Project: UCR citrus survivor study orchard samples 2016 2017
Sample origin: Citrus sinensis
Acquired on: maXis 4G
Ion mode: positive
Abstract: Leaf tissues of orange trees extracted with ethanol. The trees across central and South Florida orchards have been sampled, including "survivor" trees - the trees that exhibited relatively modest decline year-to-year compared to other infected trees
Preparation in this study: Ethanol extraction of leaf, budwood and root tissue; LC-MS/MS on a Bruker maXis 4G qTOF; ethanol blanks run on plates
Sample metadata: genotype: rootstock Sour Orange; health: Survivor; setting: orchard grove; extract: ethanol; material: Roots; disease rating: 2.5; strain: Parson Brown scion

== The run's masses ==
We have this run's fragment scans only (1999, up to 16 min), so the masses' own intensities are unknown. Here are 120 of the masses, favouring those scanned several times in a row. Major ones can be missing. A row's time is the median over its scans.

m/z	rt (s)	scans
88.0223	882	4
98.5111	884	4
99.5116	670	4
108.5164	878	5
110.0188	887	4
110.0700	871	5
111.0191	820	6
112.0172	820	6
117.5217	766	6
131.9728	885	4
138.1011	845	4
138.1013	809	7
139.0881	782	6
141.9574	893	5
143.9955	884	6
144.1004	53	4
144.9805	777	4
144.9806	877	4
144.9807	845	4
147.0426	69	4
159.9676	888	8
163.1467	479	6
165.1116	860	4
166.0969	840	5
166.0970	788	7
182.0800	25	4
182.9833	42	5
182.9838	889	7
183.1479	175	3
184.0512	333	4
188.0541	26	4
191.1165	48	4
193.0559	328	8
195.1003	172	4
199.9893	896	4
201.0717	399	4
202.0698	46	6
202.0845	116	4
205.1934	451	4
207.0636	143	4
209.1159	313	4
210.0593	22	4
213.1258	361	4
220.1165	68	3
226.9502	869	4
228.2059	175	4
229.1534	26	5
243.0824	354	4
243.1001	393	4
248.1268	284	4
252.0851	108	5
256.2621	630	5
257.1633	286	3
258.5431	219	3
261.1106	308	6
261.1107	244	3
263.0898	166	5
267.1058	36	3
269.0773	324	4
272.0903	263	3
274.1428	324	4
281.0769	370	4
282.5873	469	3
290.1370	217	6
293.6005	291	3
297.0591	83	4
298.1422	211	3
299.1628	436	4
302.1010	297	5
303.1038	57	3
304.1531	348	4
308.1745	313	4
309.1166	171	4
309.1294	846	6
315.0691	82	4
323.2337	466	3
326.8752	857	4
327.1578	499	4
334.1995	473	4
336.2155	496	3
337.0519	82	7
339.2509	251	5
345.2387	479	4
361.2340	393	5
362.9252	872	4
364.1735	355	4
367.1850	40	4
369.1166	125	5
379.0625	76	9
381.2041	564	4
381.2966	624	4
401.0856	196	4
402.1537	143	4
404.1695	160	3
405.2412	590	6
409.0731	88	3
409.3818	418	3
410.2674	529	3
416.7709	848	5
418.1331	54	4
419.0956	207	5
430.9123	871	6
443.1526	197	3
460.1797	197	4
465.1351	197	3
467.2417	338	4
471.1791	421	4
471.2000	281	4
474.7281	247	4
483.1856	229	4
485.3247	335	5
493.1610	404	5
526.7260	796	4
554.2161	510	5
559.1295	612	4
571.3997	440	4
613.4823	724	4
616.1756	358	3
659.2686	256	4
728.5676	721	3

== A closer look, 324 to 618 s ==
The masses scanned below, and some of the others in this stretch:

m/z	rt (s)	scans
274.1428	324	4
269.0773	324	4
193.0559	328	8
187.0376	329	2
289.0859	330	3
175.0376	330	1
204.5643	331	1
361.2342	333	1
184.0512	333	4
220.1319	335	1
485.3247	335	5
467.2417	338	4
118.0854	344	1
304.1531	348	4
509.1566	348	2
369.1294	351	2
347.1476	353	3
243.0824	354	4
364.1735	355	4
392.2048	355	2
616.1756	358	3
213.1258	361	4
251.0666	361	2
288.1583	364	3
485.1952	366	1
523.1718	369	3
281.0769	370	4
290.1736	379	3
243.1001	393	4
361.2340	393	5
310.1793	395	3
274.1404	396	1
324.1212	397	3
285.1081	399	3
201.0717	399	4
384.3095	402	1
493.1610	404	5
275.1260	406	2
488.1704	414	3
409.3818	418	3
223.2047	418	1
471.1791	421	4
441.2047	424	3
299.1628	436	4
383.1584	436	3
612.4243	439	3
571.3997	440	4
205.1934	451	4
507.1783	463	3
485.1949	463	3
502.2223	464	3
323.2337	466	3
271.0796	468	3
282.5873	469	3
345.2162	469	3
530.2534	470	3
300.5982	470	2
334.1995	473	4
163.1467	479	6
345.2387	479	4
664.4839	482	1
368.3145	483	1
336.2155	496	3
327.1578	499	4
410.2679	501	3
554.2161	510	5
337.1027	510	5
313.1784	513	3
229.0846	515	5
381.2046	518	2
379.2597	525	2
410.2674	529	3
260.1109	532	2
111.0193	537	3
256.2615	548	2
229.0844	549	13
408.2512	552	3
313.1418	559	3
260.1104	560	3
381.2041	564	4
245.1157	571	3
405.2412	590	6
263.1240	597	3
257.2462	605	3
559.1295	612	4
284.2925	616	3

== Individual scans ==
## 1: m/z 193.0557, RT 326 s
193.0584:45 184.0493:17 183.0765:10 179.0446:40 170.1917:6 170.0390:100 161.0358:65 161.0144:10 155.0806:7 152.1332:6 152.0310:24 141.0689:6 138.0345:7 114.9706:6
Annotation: Reads as calcium adduct ion (CaC6H17O2S+). (p = 0.65)

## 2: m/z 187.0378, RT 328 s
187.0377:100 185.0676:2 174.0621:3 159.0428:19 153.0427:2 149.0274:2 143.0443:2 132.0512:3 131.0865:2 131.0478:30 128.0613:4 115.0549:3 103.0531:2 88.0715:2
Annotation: C11H7O3+; most likely C11H6O3 as [M+H]+. No structure assigned. This scan alone may not settle the call. (p = 0.81).
Annotated peaks:
- 103.0531 C8H7+ (loss of C3O3)
- 131.0478 C9H7O+ (loss of C2O2)
- 159.0428 C10H7O2+ (loss of CO)
- 187.0377 precursor
Ranked candidates for C11H6O3 [M+H]+:
- angelicin, O=c1ccc2ccc3occc3c2o1: 18%
- Pseudoisopsoralen, O=c1ccc2ccc3ccoc3c2o1: 9%
- Psoralen, O=c1ccc2cc3ccoc3cc2o1: 7%
- pyrano[3,2-b][1]benzofuran-2-one, O=c1ccc2oc3ccccc3c2o1: 7%
- furo[2,3-f]chromen-9-one, O=c1ccoc2ccc3ccoc3c12: 6%
- not listed: 53%

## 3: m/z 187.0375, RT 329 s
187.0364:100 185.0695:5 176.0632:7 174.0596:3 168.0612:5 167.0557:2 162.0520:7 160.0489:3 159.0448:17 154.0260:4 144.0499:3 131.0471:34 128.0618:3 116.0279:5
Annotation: Composition C11H7O3+; not identified further. This scan alone may not settle the call.

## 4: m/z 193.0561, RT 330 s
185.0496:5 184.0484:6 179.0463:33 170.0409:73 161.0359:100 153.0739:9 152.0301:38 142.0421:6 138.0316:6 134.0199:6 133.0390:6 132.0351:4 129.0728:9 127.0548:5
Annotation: Reads as calcium adduct ion (CaC6H17O2S+). (p = 0.59)

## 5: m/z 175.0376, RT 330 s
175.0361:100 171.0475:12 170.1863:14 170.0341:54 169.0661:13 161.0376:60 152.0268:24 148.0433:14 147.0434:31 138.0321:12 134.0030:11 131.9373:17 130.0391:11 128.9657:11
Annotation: Composition C10H7O3+; not identified further. This scan alone may not settle the call. Some main peaks are unassigned, so the spectrum may be mixed.

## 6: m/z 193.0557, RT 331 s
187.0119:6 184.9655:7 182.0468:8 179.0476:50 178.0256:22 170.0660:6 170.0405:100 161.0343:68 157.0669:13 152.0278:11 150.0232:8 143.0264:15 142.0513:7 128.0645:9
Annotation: Reads as calcium adduct ion (CaC6H17O2S+). (p = 0.59)

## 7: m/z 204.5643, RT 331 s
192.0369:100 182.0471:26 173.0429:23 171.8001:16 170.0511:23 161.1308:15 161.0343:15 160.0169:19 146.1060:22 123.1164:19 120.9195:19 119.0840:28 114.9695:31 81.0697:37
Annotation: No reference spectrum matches. No confident formula.

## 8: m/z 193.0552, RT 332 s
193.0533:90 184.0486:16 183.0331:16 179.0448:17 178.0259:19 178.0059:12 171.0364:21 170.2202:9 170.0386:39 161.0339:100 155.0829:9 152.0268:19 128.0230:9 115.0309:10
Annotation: Reads as calcium adduct ion (CaC6H17O2S+). (p = 0.59)

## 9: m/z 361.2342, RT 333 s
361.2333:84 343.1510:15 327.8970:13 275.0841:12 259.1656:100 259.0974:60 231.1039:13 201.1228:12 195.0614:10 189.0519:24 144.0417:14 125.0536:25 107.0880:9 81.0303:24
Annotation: Ion formula probably C20H34NaO4+.

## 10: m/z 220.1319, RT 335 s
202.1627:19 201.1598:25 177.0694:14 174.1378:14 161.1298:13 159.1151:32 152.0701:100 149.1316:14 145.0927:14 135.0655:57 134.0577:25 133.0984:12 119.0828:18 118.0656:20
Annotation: C13H18NO2+; most likely C13H17NO2 as [M+H]+. No structure assigned. This scan alone may not settle the call. (p = 0.87).
Annotated peaks:
- 134.0577 C8H8NO+ (loss of C5H10O)
- 149.1316 C11H17+ (loss of C2HNO2)
- 152.0701 C8H10NO2+ (loss of C5H8)
- 159.1151 C12H15+ (loss of CH3NO2)
- 161.1298 C12H17+ (loss of CHNO2)

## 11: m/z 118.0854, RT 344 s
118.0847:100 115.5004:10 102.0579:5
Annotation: Ion formula probably C5H12NO2+. This scan alone may not settle the call.

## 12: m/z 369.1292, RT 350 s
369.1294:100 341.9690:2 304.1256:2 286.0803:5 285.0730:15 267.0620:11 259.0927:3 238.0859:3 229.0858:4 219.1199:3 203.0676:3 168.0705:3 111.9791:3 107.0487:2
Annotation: Composition C19H22NaO6+; not identified further. This scan alone may not settle the call.

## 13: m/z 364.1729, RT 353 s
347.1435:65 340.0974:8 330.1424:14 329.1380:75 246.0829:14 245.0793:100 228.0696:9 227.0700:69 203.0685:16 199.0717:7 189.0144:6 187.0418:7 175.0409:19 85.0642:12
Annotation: [M+NH4]+ of C19H22O6; a weak lead is CC(C)CC(=O)OC1C(O)c2c(ccc3ccc(=O)oc23)OC1(C)C or something close to it. (p = 0.51). Likely class: Coumarins and derivatives.
Annotated peaks:
- 85.0642 C5H9O+
- 203.0685 C12H11O3+ (loss of C7H15NO3)
- 245.0793 C14H13O4+ (loss of C5H13NO2)
- 329.1380 C19H21O5+ (loss of H2O + NH3)
- 347.1435 C19H23O6+ (loss of NH3)
Ranked candidates for C19H22O6 [M+NH4]+:
- CC(C)CC(=O)OC1C(O)c2c(ccc3ccc(=O)oc23)OC1(C)C: 34%
- CC(C)CC(=O)OC1c2c(ccc3ccc(=O)oc23)OC(C)(C)C1O: 8%
- CCC(C)C(=O)OC1C(O)c2c(ccc3ccc(=O)oc23)OC1(C)C: 6%
- CCC(C)C(=O)OC1c2c(ccc3ccc(=O)oc23)OC(C)(C)C1O: 3%
- not listed: 49%

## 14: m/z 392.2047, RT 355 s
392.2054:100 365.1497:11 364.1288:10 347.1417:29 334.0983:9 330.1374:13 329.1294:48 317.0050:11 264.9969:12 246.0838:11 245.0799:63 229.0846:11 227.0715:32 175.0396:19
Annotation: Ion formula probably C21H30NO6+. This scan alone may not settle the call.

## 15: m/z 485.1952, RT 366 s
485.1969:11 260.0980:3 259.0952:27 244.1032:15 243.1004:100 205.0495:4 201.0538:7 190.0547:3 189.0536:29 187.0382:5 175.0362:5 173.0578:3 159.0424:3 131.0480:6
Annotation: Ion formula probably C30H29O6+. (p = 0.84). Likely class: Coumarins and derivatives.
Annotated peaks:
- 131.0480 C9H7O+
- 175.0362 C10H7O3+
- 187.0382 C11H7O3+
- 189.0536 C11H9O3+
- 201.0538 C12H9O3+
- 243.1004 C15H15O3+
- 259.0952 C15H15O4+
- 485.1969 precursor

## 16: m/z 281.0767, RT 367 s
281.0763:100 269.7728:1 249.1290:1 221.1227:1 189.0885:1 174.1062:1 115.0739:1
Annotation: Composition C15H14NaO4+; not identified further. This ion alone may not settle the call.

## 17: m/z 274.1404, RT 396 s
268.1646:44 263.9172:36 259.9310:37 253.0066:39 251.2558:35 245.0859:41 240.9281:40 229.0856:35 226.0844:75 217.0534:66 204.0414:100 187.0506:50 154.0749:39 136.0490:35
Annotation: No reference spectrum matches. No confident formula.

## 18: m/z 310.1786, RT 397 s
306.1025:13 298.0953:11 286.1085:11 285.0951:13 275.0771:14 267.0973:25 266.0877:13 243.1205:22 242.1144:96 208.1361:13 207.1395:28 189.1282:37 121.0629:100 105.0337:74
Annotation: Ion formula probably C20H24NO2+. (p = 0.61).
Annotated peaks:
- 105.0337 C7H5O+
- 121.0629 C8H9O+ (loss of C12H15NO)
- 242.1144 C15H16NO2+ (loss of C5H8)

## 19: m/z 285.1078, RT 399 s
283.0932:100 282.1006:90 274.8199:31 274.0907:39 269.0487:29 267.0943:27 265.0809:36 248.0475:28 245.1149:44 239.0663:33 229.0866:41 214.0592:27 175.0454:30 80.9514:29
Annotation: Ion formula probably C15H18NaO4+. This scan alone may not settle the call. Some main peaks are unassigned, so the spectrum may be mixed.

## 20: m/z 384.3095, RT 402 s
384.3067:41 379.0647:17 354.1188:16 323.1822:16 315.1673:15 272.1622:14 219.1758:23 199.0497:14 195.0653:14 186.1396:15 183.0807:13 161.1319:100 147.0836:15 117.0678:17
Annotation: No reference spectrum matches. Formula candidates: C22H42NO4+ 0.12. Small ions: 161.1319 C12H17+.

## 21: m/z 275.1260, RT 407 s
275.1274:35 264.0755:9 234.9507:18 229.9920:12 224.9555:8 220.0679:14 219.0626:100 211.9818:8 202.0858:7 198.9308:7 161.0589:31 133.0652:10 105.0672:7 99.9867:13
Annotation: C16H19O4+; most likely C16H18O4 as [M+H]+. No structure assigned. This scan alone may not settle the call. (p = 0.82).
Annotated peaks:
- 161.0589 C10H9O2+ (loss of C6H10O2)
- 219.0626 C12H11O4+ (loss of C4H8)
- 275.1274 precursor
Ranked candidates for C16H18O4 [M+H]+:
- Coumurrayin, COc1cc(OC)c2ccc(=O)oc2c1CC=C(C)C: 10%
- not listed: 90%

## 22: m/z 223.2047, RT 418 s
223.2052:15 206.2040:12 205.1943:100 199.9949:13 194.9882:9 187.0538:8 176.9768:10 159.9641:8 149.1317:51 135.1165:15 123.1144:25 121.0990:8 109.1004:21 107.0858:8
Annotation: C15H27O+; most likely C15H26O as [M+H]+. No structure assigned. (p = 0.85).
Annotated peaks:
- 107.0858 C8H11+ (loss of C7H16O)
- 109.1004 C8H13+ (loss of C7H14O)
- 121.0990 C9H13+ (loss of C6H14O)
- 123.1144 C9H15+ (loss of C6H12O)
- 135.1165 C10H15+ (loss of C5H12O)
- 149.1317 C11H17+ (loss of C4H10O)
- 205.1943 C15H25+ (loss of H2O)
- 223.2052 precursor
Ranked candidates for C15H26O [M+H]+:
- gamma-Eudesmol, CC1=C2CC(C(C)(C)O)CCC2(C)CCC1: 12%
- Eremoligenol, CC1CCC=C2CCC(C(C)(C)O)CC21C: 4%
- CC1(C)CCCC2=C1CC(C(C)(C)O)CC2: 4%
- not listed: 80%

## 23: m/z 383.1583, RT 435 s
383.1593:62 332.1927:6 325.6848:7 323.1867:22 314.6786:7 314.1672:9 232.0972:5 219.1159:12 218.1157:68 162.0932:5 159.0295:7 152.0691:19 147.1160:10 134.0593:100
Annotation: Ion formula probably C21H23N2O5+. This scan alone may not settle the call. (p = 0.79).
Annotated peaks:
- 134.0593 C8H8NO+
- 147.1160 C11H15+
- 152.0691 C8H10NO2+
- 218.1157 C13H16NO2+ (loss of C8H7NO3)
- 219.1159 C17H15+ (loss of C4H8N2O5)
- 383.1593 precursor

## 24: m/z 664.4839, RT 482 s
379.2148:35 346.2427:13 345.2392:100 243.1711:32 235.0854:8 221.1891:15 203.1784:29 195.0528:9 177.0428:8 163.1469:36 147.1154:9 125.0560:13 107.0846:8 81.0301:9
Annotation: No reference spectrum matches. No confident formula. Small ions: 163.1469 C12H19+, 147.1154 C11H15+, 107.0846 C8H11+.

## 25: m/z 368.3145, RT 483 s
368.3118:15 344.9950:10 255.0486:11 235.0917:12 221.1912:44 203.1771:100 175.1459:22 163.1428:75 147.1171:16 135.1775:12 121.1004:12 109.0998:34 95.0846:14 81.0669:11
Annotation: Composition C22H42NO3+; not identified further. This scan alone may not settle the call. Some main peaks are unassigned, so the spectrum may be mixed.

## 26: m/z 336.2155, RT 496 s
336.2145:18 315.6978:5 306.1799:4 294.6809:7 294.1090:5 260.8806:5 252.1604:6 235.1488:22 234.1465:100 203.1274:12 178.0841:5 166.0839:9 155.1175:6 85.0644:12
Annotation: C19H30NO4+; most likely C19H29NO4 as [M+H]+. No structure assigned. This scan alone may not settle the call. (p = 0.87).
Annotated peaks:
- 85.0644 C5H9O+
- 166.0839 C9H12NO2+ (loss of C10H18O2)
- 178.0841 C10H12NO2+ (loss of C9H18O2)
- 203.1274 C10H19O4+ (loss of C9H11N)
- 234.1465 C14H20NO2+ (loss of C5H10O2)
- 336.2145 precursor

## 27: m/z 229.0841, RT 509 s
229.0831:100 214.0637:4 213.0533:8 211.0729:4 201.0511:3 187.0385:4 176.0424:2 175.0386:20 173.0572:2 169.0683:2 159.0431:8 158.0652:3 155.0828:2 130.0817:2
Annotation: C14H13O3+; most likely C14H12O3 as [M+H]+. No structure assigned. This scan alone may not settle the call. (p = 0.89).
Annotated peaks:
- 155.0828 C12H11+ (loss of C2H2O3)
- 159.0431 C10H7O2+ (loss of C4H6O)
- 173.0572 C11H9O2+ (loss of C3H4O)
- 175.0386 C10H7O3+ (loss of C4H6)
- 187.0385 C11H7O3+ (loss of C3H6)
- 201.0511 C12H9O3+ (loss of C2H4)
- 211.0729 C14H11O2+ (loss of H2O)
- 213.0533 C13H9O3+ (loss of CH4)
- 229.0831 precursor
Ranked candidates for C14H12O3 [M+H]+:
- Seselin, CC1(C)C=Cc2c(ccc3ccc(=O)oc23)O1: 17%
- Xanthyletin, CC1(C)C=Cc2cc3ccc(=O)oc3cc2O1: 10%
- not listed: 73%

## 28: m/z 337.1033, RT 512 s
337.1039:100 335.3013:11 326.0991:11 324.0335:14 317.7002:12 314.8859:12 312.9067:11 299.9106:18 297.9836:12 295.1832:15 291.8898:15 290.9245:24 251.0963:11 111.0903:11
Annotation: Ion formula probably C18H18NaO5+. This scan alone may not settle the call. Some main peaks are unassigned, so the spectrum may be mixed.

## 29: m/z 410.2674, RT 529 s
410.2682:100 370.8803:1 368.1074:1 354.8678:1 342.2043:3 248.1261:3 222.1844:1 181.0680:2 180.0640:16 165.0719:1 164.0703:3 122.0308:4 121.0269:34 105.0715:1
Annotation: Ion formula probably C26H36NO3+. (p = 0.81).
Annotated peaks:
- 121.0269 C7H5O2+
- 164.0703 C9H10NO2+
- 180.0640 C9H10NO3+
- 248.1261 C14H18NO3+ (loss of C12H18)
- 342.2043 C21H28NO3+ (loss of C5H8)
- 410.2682 precursor

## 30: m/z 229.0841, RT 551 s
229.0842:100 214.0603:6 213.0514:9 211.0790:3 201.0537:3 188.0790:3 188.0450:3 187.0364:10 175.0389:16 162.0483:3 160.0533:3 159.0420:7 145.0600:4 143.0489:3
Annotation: C14H13O3+; most likely C14H12O3 as [M+H]+. No structure assigned. This scan alone may not settle the call. (p = 0.90).
Annotated peaks:
- 143.0489 C10H7O+ (loss of C4H6O2)
- 159.0420 C10H7O2+ (loss of C4H6O)
- 175.0389 C10H7O3+ (loss of C4H6)
- 187.0364 C11H7O3+ (loss of C3H6)
- 201.0537 C12H9O3+ (loss of C2H4)
- 213.0514 C13H9O3+ (loss of CH4)
- 229.0842 precursor
Ranked candidates for C14H12O3 [M+H]+:
- Seselin, CC1(C)C=Cc2c(ccc3ccc(=O)oc23)O1: 17%
- Xanthyletin, CC1(C)C=Cc2cc3ccc(=O)oc3cc2O1: 10%
- not listed: 73%

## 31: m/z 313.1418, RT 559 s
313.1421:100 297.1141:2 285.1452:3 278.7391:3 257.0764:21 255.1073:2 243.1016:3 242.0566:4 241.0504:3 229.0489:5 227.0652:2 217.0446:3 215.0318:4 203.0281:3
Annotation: Composition C19H21O4+; not identified further. May be an in-source fragment. (p = 0.92).
Annotated peaks:
- 215.0318 C12H7O4+ (loss of C7H14)
- 229.0489 C13H9O4+ (loss of C6H12)
- 257.0764 C15H13O4+ (loss of C4H8)
- 285.1452 C18H21O3+ (loss of CO)
- 313.1421 precursor

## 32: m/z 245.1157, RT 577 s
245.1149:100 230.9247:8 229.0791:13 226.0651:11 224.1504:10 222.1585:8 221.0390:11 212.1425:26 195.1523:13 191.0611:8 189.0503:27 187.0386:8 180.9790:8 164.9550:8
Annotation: Composition C15H17O3+; not identified further. This scan alone may not settle the call.

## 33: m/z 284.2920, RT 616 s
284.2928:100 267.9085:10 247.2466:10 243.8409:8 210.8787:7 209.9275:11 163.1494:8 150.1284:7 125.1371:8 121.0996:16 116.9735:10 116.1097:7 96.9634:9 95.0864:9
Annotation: Ion formula probably C18H38NO+. This scan alone may not settle the call.

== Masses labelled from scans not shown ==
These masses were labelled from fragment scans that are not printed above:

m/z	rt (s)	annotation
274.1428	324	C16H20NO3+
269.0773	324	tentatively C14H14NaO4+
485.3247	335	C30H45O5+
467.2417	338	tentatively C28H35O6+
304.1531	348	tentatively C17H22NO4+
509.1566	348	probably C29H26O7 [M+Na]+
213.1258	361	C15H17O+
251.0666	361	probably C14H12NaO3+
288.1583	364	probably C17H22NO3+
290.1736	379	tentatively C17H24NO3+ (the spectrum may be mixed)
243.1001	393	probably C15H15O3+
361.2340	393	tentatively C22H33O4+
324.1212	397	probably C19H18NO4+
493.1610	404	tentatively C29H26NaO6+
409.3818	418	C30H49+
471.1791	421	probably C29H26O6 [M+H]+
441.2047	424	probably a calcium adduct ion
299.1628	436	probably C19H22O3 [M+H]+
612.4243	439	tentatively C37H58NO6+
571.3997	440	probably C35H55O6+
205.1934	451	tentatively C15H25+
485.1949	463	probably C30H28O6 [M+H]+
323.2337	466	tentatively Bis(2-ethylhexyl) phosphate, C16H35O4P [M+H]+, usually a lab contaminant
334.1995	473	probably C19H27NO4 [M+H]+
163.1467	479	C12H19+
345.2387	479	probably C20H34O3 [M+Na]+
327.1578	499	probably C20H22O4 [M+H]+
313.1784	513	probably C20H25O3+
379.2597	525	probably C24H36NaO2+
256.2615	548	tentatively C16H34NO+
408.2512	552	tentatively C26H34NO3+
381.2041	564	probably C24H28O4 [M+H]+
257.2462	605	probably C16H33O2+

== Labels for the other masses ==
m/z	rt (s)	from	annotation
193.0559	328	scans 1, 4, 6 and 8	probably a calcium adduct ion
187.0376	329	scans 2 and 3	probably C11H6O3 [M+H]+
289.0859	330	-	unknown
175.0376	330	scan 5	probably C10H7O3+ (the spectrum may be mixed)
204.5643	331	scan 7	unknown
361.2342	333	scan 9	tentatively C20H34NaO4+
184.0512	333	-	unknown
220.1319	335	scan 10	probably C13H17NO2 [M+H]+
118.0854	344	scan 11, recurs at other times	tentatively C5H12NO2+ (perhaps background, or a peak's tail)
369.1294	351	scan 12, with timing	probably [M+Na]+ of the molecule that gives 364.1735 (C19H22O6)
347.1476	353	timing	probably [M+H]+ of the molecule that gives 364.1735 (C19H22O6)
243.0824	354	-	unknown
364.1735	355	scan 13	tentatively CC(C)CC(=O)OC1C(O)c2c(ccc3ccc(=O)oc23)OC1(C)C or an isomer, C19H22O6 [M+NH4]+
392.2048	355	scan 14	tentatively C21H30NO6+
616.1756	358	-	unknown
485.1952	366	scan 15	tentatively C30H29O6+
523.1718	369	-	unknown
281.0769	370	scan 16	probably C15H14NaO4+
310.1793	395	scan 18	tentatively C20H24NO2+
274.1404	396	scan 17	unknown
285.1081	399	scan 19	tentatively C15H18NaO4+ (the spectrum may be mixed)
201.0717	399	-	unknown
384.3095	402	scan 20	unknown
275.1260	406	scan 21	probably C16H18O4 [M+H]+
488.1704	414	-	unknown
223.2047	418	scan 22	probably C15H26O [M+H]+
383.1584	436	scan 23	tentatively C21H23N2O5+
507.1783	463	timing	probably [M+Na]+ of the molecule that gives 485.1949 (C30H28O6)
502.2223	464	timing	probably [M+NH4]+ of the molecule that gives 485.1949 (C30H28O6)
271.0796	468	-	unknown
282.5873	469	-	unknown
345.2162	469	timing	probably [M+Na]+ of the molecule that gives 323.2337 (tentatively Bis(2-ethylhexyl) phosphate), usually a lab contaminant
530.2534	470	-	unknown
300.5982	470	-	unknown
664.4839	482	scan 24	unknown
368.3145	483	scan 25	probably C22H42NO3+ (the spectrum may be mixed)
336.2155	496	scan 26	probably C19H29NO4 [M+H]+
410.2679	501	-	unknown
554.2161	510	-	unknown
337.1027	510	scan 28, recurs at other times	tentatively C18H18NaO5+ (the spectrum may be mixed) (perhaps background, or a peak's tail)
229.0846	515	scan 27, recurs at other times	probably C14H12O3 [M+H]+ (perhaps background, or a peak's tail)
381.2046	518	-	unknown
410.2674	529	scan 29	tentatively C26H36NO3+
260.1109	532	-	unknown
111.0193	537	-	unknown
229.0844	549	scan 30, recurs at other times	probably C14H12O3 [M+H]+ (perhaps background, or a peak's tail)
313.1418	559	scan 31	C19H21O4+
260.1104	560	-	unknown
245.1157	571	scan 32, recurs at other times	probably C15H17O3+ (perhaps background, or a peak's tail)
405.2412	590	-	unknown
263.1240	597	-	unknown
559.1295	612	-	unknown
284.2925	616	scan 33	tentatively C18H38NO+

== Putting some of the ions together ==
- At 355 s, 3 masses probably come from one molecule, tentatively CC(C)CC(=O)OC1C(O)c2c(ccc3ccc(=O)oc23)OC1(C)C or an isomer (C19H22O6): 364.1735 [M+NH4]+, 347.1476 [M+H]+ and 369.1294 [M+Na]+.
- At 463 s, 3 masses probably come from one molecule, C30H28O6: 485.1949 [M+H]+, 507.1783 [M+Na]+ and 502.2223 [M+NH4]+.
- At 466 s, 2 masses probably come from one molecule, tentatively Bis(2-ethylhexyl) phosphate (C16H35O4P), usually a lab contaminant: 323.2337 [M+H]+ and 345.2162 [M+Na]+.